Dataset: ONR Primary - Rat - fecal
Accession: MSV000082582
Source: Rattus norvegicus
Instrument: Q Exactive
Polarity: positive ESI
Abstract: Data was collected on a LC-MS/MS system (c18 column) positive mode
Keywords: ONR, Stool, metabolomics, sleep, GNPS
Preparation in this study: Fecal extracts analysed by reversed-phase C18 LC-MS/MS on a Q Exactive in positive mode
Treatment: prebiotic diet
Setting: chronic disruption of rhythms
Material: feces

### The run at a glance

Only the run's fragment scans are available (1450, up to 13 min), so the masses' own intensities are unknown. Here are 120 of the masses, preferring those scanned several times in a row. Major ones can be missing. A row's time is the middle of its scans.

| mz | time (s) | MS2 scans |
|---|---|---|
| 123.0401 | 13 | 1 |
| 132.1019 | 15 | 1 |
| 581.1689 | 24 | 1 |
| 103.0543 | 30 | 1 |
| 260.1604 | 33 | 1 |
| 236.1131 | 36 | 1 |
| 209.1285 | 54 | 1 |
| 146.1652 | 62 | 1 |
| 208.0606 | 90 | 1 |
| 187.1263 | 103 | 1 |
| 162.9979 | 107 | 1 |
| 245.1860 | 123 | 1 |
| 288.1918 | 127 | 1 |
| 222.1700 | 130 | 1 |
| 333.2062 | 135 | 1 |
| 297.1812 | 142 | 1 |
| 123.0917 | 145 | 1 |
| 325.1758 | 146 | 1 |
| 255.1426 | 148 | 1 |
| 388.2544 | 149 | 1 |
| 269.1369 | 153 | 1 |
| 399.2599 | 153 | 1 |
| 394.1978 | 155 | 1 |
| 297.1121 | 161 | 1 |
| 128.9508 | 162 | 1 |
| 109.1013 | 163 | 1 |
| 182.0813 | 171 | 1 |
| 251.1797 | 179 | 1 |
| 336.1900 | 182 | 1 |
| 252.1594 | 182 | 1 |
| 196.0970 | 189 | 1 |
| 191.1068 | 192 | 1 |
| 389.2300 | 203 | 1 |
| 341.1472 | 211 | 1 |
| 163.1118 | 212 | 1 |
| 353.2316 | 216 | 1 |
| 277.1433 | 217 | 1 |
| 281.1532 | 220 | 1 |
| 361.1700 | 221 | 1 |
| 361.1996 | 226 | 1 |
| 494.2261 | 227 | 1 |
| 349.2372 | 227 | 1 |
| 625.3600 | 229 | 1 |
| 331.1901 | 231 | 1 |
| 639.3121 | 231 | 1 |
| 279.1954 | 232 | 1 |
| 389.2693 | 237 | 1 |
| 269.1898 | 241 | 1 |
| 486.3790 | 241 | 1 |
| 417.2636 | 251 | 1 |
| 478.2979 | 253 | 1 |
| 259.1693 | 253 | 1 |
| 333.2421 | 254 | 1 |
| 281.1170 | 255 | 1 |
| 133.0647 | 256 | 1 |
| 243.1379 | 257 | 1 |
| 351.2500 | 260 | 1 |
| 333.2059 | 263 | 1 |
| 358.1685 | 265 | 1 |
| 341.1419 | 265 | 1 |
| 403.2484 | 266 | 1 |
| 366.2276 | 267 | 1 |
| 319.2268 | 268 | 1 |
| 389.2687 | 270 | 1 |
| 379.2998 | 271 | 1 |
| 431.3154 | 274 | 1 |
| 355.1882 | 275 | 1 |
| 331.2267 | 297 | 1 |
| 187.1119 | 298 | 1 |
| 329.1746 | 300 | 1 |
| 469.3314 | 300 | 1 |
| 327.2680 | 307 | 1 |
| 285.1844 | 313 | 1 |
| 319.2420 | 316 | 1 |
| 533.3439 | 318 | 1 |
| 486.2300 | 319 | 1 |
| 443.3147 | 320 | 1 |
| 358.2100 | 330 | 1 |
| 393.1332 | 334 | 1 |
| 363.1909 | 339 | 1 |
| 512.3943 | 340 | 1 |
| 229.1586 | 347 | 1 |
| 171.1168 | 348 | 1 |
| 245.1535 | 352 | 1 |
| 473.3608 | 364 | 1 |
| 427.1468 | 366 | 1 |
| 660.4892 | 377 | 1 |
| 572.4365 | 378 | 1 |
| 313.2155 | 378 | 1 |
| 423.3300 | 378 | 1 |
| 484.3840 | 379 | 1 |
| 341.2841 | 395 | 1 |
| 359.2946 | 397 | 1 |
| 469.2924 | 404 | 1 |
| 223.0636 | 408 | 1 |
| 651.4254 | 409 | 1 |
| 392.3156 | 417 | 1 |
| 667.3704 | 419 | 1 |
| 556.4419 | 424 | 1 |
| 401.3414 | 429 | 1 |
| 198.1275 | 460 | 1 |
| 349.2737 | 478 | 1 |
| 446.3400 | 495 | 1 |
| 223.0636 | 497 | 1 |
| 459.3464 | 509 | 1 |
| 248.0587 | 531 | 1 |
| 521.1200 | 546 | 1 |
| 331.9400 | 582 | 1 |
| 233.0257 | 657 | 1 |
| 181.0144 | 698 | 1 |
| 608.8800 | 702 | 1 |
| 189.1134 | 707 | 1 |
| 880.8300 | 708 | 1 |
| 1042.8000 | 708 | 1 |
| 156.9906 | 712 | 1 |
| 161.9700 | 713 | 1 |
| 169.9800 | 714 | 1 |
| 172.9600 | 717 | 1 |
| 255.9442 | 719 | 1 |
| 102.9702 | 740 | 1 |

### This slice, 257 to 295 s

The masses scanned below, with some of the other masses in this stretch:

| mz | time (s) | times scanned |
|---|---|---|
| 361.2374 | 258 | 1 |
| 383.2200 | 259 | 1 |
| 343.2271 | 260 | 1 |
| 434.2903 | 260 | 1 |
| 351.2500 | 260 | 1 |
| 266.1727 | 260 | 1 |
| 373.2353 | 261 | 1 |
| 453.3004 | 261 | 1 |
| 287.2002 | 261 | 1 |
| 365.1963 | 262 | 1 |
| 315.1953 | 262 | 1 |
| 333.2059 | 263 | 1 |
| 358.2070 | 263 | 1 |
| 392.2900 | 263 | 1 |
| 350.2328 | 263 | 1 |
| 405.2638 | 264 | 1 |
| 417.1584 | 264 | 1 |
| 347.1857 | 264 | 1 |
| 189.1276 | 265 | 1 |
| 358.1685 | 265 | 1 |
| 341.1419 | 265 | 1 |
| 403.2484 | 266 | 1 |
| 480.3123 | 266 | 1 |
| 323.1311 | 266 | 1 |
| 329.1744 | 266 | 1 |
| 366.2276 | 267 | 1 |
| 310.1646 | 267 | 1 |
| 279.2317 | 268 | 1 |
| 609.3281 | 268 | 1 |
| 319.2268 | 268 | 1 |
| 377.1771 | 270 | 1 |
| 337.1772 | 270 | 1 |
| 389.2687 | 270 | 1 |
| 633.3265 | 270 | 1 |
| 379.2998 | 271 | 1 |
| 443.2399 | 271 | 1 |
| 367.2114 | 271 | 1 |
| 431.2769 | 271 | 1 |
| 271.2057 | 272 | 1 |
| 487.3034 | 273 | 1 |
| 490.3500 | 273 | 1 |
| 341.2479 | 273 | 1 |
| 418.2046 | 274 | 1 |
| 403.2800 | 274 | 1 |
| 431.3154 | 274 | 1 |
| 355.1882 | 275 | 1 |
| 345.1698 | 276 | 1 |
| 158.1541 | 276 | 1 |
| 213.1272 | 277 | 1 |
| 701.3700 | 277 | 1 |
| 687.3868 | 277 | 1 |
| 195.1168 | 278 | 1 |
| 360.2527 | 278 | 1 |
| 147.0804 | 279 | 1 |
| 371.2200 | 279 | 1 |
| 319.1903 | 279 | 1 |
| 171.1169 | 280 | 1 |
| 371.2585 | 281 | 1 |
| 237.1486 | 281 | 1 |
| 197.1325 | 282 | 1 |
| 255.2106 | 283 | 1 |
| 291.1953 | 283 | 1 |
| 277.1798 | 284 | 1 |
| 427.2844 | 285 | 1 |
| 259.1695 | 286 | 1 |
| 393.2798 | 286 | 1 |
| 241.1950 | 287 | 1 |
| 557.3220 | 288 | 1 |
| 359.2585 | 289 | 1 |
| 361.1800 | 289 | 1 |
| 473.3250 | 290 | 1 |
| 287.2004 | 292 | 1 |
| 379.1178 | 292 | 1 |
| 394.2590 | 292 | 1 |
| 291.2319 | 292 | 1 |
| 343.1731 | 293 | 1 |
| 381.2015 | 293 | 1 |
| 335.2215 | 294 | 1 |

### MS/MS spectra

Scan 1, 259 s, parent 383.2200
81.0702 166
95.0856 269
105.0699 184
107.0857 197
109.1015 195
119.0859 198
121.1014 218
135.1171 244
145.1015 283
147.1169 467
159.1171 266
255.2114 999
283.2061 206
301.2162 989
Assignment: Peaks explained: 301.2162 C20H29O2+, 255.2114 C19H27+, 159.1171 C12H15+, 147.1169 C11H15+, 145.1015 C11H13+, 95.0856 C7H11+. Ion C22H32NaO4+, likely [M+Na]+ of C22H32O4; structure open.

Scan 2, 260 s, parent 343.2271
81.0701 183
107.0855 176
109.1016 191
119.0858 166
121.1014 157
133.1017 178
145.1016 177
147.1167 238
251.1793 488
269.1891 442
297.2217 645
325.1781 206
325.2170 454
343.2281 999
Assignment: Peaks explained: 325.2170 C22H29O2+, 297.2217 C21H29O+, 251.1793 C19H23+, 147.1167 C11H15+, 109.1016 C8H13+, 81.0701 C6H9+. Composition C22H31O3+; not identified further.

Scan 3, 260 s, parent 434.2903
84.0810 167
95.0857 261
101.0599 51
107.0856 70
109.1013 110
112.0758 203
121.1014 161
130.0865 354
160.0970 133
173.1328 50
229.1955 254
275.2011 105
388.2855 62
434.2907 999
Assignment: Fragment formulas: 229.1955 C17H25+, 130.0865 C6H12NO2+, 112.0758 C6H10NO+, 95.0857 C7H11+. Composition C25H40NO5+; not identified further.

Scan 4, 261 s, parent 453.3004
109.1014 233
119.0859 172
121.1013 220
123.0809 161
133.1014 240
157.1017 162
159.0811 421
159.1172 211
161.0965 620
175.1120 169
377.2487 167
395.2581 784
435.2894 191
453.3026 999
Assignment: Assigned ions: 395.2581 C26H35O3+, 161.0965 C11H13O+. Composition C29H41O4+; not identified further.

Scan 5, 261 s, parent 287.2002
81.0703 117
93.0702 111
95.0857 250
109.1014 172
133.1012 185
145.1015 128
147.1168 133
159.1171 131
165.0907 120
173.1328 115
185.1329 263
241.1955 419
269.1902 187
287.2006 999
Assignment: Assigned product ions: 269.1902 C19H25O+, 241.1955 C18H25+, 185.1329 C14H17+, 133.1012 C10H13+, 109.1014 C8H13+, 95.0857 C7H11+. Composition C19H27O2+; not identified further.

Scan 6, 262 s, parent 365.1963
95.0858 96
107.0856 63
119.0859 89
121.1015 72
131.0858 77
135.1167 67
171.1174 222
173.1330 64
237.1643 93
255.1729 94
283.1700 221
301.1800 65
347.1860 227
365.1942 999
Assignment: Fragment formulas: 347.1860 C20H27O5+, 283.1700 C19H23O2+, 237.1643 C18H21+, 171.1174 C13H15+, 119.0859 C9H11+, 95.0858 C7H11+. Ion C20H29O6+, likely [M+H]+ of C20H28O6; structure open.

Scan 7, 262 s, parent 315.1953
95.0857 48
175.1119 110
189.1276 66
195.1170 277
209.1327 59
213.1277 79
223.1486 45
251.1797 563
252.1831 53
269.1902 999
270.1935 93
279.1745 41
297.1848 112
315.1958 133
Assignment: Fragment formulas: 297.1848 C20H25O2+, 269.1902 C19H25O+, 251.1797 C19H23+, 213.1277 C15H17O+, 195.1170 C15H15+, 175.1119 C12H15O+. Composition C20H27O3+; not identified further.

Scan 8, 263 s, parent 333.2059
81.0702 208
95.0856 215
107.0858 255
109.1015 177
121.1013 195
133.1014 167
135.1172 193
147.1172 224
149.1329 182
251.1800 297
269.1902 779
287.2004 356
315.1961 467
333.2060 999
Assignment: Peaks explained: 315.1961 C20H27O3+, 287.2004 C19H27O2+, 269.1902 C19H25O+, 251.1800 C19H23+. Ion C20H29O4+, likely [M+H]+ of C20H28O4; structure open.

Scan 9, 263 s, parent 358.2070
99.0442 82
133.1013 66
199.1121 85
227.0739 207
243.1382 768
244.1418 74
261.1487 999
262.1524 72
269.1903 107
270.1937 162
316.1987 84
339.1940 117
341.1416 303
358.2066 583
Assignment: Small ions: 133.1013 C10H13+, 99.0442 C5H7O2+.

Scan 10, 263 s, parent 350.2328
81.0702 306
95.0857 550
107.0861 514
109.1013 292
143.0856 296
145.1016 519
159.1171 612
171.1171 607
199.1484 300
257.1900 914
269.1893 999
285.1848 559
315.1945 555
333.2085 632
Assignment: Comes out with scan 8, and the two masses fit one molecule, C20H28O4, as [M+H]+ there and [M+NH4]+ here. So this ion is probably C20H32NO4+.
Candidates for C20H28O4 [M+NH4]+, with the chance of each: 0.16 Sordaricin, CC(C)C1=CC2CC3(C=O)C4CCC(C)C4CC2(CO)C13C(=O)O; 0.84 none of these

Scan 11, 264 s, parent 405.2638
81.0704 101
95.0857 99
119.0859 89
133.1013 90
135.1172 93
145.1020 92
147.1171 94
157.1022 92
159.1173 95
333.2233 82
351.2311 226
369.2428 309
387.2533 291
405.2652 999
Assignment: Fragments: 387.2533 C24H35O4+, 369.2428 C24H33O3+, 95.0857 C7H11+, 81.0704 C6H9+. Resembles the [M+H]+ spectrum of a known compound (CC(CCC(=O)O)C1CCC2C3C(=O)CC4CC(=O)CCC4(C)C3CCC12C, m/z 389.2686); the precursor differs by +O. Likely C24H36O5, observed as [M+H]+. Treat the relationship as a lead only.

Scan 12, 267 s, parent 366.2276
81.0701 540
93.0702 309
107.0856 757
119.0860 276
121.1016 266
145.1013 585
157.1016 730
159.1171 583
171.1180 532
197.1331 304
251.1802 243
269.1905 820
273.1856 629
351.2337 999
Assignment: Peaks explained: 273.1856 C18H25O2+, 269.1905 C19H25O+, 159.1171 C12H15+, 157.1016 C12H13+, 145.1013 C11H13+, 107.0856 C8H11+. Tentative composition C20H32NO5+.

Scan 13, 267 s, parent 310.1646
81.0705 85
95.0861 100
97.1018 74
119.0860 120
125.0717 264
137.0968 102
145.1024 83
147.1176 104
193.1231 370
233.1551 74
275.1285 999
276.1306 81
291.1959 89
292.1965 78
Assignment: Precursor loses H2O + NH3 to 275.1285. Ranked ion formulas (unconfirmed): C16H24NO5+, score 0.65. If C16H24NO5+: fragment formulas: 275.1285 C16H19O4+, 193.1231 C12H17O2+, 147.1176 C11H15+, 137.0968 C9H13O+, 119.0860 C9H11+, 95.0861 C7H11+.

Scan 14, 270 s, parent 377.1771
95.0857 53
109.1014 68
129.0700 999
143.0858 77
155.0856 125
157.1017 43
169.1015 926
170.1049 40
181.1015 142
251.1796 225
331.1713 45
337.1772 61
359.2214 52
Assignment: Small ions: 169.1015 C13H13+, 155.0856 C12H11+, 143.0858 C11H11+, 129.0700 C10H9+, 109.1014 C8H13+. Ranked ion formulas (unconfirmed): C21H29O4S+, score 0.20.

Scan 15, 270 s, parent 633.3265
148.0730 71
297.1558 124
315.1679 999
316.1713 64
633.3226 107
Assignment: Ion C33H46N4NaO7+, likely [M+Na]+ of C33H46N4O7; structure open. This ion alone may not settle the call.

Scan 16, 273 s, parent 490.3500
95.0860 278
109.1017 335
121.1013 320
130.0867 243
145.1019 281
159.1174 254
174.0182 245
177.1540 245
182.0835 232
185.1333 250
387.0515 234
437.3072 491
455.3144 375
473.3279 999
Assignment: Precursor loses H2O + NH3 to 455.3144. Small ions: 159.1174 C12H15+, 145.1019 C11H13+, 121.1013 C9H13+, 109.1017 C8H13+, 95.0860 C7H11+.

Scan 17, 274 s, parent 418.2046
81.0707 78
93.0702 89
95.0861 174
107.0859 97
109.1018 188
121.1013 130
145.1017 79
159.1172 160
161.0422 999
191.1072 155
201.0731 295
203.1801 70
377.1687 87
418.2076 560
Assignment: Fragment formulas: 201.0731 C13H13S+, 161.0422 C10H9S+. Composition C23H32NO4S+; not identified further.

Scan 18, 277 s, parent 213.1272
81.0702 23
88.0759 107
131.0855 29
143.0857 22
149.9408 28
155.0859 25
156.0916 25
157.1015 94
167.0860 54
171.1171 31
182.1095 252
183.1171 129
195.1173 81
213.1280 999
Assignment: Assigned ions: 195.1173 C15H15+, 183.1171 C14H15+, 157.1015 C12H13+. Composition C15H17O+; not identified further.

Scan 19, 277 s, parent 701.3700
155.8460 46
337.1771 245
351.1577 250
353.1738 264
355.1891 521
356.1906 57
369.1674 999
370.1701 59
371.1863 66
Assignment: Fragments: 369.1674 C20H26NaO5+, 355.1891 C20H28NaO4+, 351.1577 C20H24NaO4+, 337.1771 C20H26NaO3+. Tentative composition C40H54NaO9+.

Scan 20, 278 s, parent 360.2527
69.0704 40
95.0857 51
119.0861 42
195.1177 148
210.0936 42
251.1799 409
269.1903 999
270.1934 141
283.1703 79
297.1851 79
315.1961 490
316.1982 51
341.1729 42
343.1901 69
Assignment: Peaks explained: 315.1961 C20H27O3+, 269.1903 C19H25O+, 251.1799 C19H23+. Composition C22H34NO3+; not identified further.

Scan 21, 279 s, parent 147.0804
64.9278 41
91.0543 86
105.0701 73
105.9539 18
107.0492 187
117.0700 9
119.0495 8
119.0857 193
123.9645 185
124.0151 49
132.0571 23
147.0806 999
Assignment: Fragment formulas: 119.0857 C9H11+, 107.0492 C7H7O+, 105.0701 C8H9+, 91.0543 C7H7+. Composition C10H11O+; not identified further.
Candidates for C10H12O2 [M+H-H2O]+, with the chance of each: 0.05 4-Isopropylbenzoic acid, CC(C)c1ccc(C(=O)O)cc1; 0.03 Thymoquinone, CC1=CC(=O)C(C(C)C)=CC1=O; 0.03 2,4,6-trimethylbenzoic acid, Cc1cc(C)c(C(=O)O)c(C)c1; 0.89 none of these

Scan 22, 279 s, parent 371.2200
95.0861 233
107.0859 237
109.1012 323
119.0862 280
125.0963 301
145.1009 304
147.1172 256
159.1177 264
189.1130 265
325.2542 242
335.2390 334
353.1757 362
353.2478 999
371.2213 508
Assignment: Small ions: 159.1177 C12H15+, 145.1009 C11H13+, 125.0963 C8H13O+, 119.0862 C9H11+, 109.1012 C8H13+.

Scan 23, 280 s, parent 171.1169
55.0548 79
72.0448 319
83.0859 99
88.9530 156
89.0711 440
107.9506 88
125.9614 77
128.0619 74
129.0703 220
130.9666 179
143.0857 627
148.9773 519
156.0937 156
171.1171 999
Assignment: Precursor loses C2H4 to 143.0857, C3H6 to 129.0703. Composition C13H15+; not identified further. This scan alone may not settle the call.

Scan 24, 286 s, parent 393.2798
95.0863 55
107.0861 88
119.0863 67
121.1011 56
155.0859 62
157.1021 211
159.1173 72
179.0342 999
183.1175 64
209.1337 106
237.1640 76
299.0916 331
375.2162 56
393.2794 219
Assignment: Composition C27H37O2+; not identified further. This scan alone may not settle the call. Much of the strong signal is not assigned to this ion.

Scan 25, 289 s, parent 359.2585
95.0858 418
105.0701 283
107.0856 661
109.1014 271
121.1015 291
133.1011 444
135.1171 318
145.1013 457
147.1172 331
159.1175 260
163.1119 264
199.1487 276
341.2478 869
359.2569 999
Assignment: Fragments: 341.2478 C23H33O2+, 107.0856 C8H11+. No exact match. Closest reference: Muricholic acid, CC(CCC(=O)O)C1CCC2C3C(O)C(O)C4CC(O)CCC4(C)C3CCC12C ([M+H-2H2O]+ 373.2737), shifted by -14.0157 (-CH2). Ion formula C23H35O3+. The scaffold is a hypothesis.

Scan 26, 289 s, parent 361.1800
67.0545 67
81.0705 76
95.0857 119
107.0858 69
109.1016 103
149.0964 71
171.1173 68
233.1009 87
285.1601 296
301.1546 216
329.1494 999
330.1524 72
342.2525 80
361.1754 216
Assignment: Small ions: 149.0964 C10H13O+, 109.1016 C8H13+, 107.0858 C8H11+, 95.0857 C7H11+, 81.0705 C6H9+.

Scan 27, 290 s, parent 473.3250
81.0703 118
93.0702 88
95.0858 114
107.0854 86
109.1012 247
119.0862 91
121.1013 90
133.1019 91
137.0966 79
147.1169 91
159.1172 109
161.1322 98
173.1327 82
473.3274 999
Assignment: Tentative composition C29H45O5+.

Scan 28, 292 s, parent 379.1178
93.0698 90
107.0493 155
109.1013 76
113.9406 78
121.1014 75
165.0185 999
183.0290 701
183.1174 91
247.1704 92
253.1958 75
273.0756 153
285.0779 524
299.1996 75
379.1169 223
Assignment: Fragments: 183.0290 C8H7O5+, 165.0185 C8H5O4+. Ion C22H19O6+, likely [M+H]+ of C22H18O6; structure open.
Candidates for C22H18O6 [M+H]+, with the chance of each: 0.13 Phelligrin A, O=C1CC(c2ccc(O)cc2)Oc2cc(O)c(Cc3ccccc3O)c(O)c21; 0.04 O=C1CC(c2ccc(O)cc2)Oc2c(Cc3ccccc3O)c(O)cc(O)c21 (in silico); 0.83 none of these

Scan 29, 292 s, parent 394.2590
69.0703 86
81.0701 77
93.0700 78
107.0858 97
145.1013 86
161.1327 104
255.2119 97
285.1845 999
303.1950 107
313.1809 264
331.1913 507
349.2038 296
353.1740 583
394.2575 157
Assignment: Peaks explained: 331.1913 C20H27O4+, 285.1845 C19H25O2+. Ion C22H36NO5+, likely [M+NH4]+ of C22H32O5; structure open.
Candidates for C22H32O5 [M+NH4]+, with the chance of each: 0.07 CCOC1C=C(CCC2(C)C(C)CCC3(C)C(C(=O)O)=CCCC32)C(=O)O1; 0.04 CCOC1OC(=O)C2=C1C1(C)CCC3C(C)(C(=O)O)CCCC3(C)C1CC2 (in silico); 0.03 CCOC12CC3C(CCC4C(C)(C(=O)O)CCCC34C)C(C)C1=CC(=O)O2 (in silico); 0.86 none of these

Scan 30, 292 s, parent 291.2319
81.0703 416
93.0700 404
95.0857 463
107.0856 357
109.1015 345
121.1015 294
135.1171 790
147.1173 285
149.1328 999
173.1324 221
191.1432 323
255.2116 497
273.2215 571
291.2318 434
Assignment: Peaks explained: 273.2215 C19H29O+, 255.2116 C19H27+, 149.1328 C11H17+, 135.1171 C10H15+, 95.0857 C7H11+, 81.0703 C6H9+. Ion C19H31O2+, likely [M+H]+ of C19H30O2; structure open.
Candidates for C19H30O2 [M+H]+, with the chance of each: 0.11 androst-5-en-3beta,17beta-diol, CC12CCC(O)CC1=CCC1C2CCC2(C)C(O)CCC12; 0.89 none of these

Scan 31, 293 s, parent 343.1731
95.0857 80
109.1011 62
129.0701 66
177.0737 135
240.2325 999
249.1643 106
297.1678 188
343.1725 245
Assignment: Precursor loses CH2O2 to 297.1678. Small ions: 129.0701 C10H9+, 109.1011 C8H13+, 95.0857 C7H11+.

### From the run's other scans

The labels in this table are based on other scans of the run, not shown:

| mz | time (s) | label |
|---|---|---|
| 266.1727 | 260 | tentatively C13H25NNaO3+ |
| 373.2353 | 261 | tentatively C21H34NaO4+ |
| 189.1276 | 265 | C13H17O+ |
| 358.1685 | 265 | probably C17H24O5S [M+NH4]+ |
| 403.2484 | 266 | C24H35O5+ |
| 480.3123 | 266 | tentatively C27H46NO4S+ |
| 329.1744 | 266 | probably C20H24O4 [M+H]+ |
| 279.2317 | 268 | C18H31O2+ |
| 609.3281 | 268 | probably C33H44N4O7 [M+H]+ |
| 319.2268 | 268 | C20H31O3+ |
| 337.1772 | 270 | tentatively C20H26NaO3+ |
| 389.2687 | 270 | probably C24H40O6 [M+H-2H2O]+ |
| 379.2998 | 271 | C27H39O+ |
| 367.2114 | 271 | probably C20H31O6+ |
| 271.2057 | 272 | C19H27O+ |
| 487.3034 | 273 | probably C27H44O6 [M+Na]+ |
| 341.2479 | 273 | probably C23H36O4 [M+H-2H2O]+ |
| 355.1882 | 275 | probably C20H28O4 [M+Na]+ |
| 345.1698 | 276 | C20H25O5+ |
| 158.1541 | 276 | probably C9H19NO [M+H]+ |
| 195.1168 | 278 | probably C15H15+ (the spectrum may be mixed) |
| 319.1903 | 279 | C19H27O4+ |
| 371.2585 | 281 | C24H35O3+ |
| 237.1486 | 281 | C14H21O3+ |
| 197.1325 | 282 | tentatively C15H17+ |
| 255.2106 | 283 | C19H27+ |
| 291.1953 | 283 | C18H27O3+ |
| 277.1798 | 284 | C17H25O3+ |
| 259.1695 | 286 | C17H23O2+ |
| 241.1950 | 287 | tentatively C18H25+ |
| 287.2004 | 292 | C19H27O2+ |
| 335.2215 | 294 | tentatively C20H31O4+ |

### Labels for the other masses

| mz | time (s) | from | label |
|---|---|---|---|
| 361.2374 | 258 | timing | probably [M+H]+ of the molecule that gives 383.2200 (C22H32O4) |
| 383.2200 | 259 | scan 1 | probably C22H32O4 [M+Na]+ |
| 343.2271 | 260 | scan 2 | C22H31O3+ |
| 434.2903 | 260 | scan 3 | C25H40NO5+ |
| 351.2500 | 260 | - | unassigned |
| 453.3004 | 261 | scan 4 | C29H41O4+ |
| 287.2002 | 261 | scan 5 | C19H27O2+ |
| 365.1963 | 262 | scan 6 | probably C20H28O6 [M+H]+ |
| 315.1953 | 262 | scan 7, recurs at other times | C20H27O3+ (perhaps background, or a peak's tail) |
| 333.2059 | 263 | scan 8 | probably C20H28O4 [M+H]+ |
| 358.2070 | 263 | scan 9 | unassigned |
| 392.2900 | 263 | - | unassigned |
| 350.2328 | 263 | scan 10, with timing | probably [M+NH4]+ of the molecule that gives 333.2059 (C20H28O4) |
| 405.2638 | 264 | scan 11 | probably C24H36O5 [M+H]+ |
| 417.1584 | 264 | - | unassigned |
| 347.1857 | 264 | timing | probably [M+H-H2O]+ of the molecule that gives 365.1963 (C20H28O6) |
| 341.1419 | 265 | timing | probably [M+H]+ of the molecule that gives 358.1685 (C17H24O5S) |
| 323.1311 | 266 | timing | probably [M+H-H2O]+ of the molecule that gives 358.1685 (C17H24O5S) |
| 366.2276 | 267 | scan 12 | tentatively C20H32NO5+ |
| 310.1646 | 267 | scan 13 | unassigned |
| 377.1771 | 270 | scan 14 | unassigned |
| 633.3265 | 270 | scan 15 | probably C33H46N4O7 [M+Na]+ |
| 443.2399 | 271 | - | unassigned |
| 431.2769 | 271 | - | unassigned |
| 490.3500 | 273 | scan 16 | unassigned |
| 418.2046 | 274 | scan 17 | C23H32NO4S+ |
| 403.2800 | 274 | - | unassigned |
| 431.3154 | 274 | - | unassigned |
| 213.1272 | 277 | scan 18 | C15H17O+ |
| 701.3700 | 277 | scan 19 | tentatively C40H54NaO9+ |
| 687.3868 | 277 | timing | probably [2M+Na]+ of the molecule that gives 355.1882 (C20H28O4) |
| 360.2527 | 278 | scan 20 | C22H34NO3+ |
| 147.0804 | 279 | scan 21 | C10H11O+ |
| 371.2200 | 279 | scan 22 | unassigned |
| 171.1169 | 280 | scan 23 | probably C13H15+ |
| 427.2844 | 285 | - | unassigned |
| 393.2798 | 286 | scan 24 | probably C27H37O2+ (the spectrum may be mixed) |
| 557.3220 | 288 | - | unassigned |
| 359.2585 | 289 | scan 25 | C23H35O3+ |
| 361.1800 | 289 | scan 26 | unassigned |
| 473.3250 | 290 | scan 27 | tentatively C29H45O5+ |
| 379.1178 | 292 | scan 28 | probably C22H18O6 [M+H]+ |
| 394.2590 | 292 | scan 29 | probably C22H32O5 [M+NH4]+ |
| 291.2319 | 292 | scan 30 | probably C19H30O2 [M+H]+ |
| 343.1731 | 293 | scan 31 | unassigned |
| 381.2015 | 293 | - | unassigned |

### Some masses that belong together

- At 259 s, 2 masses probably come from one molecule, C22H32O4: 383.2200 [M+Na]+ and 361.2374 [M+H]+.
- At 262 s, 2 masses probably come from one molecule, C20H28O6: 365.1963 [M+H]+ and 347.1857 [M+H-H2O]+.
- At 263 s, 2 masses probably come from one molecule, C20H28O4: 333.2059 [M+H]+ and 350.2328 [M+NH4]+.
- At 265 s, 3 masses probably come from one molecule, C17H24O5S: 358.1685 [M+NH4]+, 341.1419 [M+H]+ and 323.1311 [M+H-H2O]+.
- At 275 s, 2 masses probably come from one molecule, C20H28O4: 355.1882 [M+Na]+ and 687.3868 [2M+Na]+.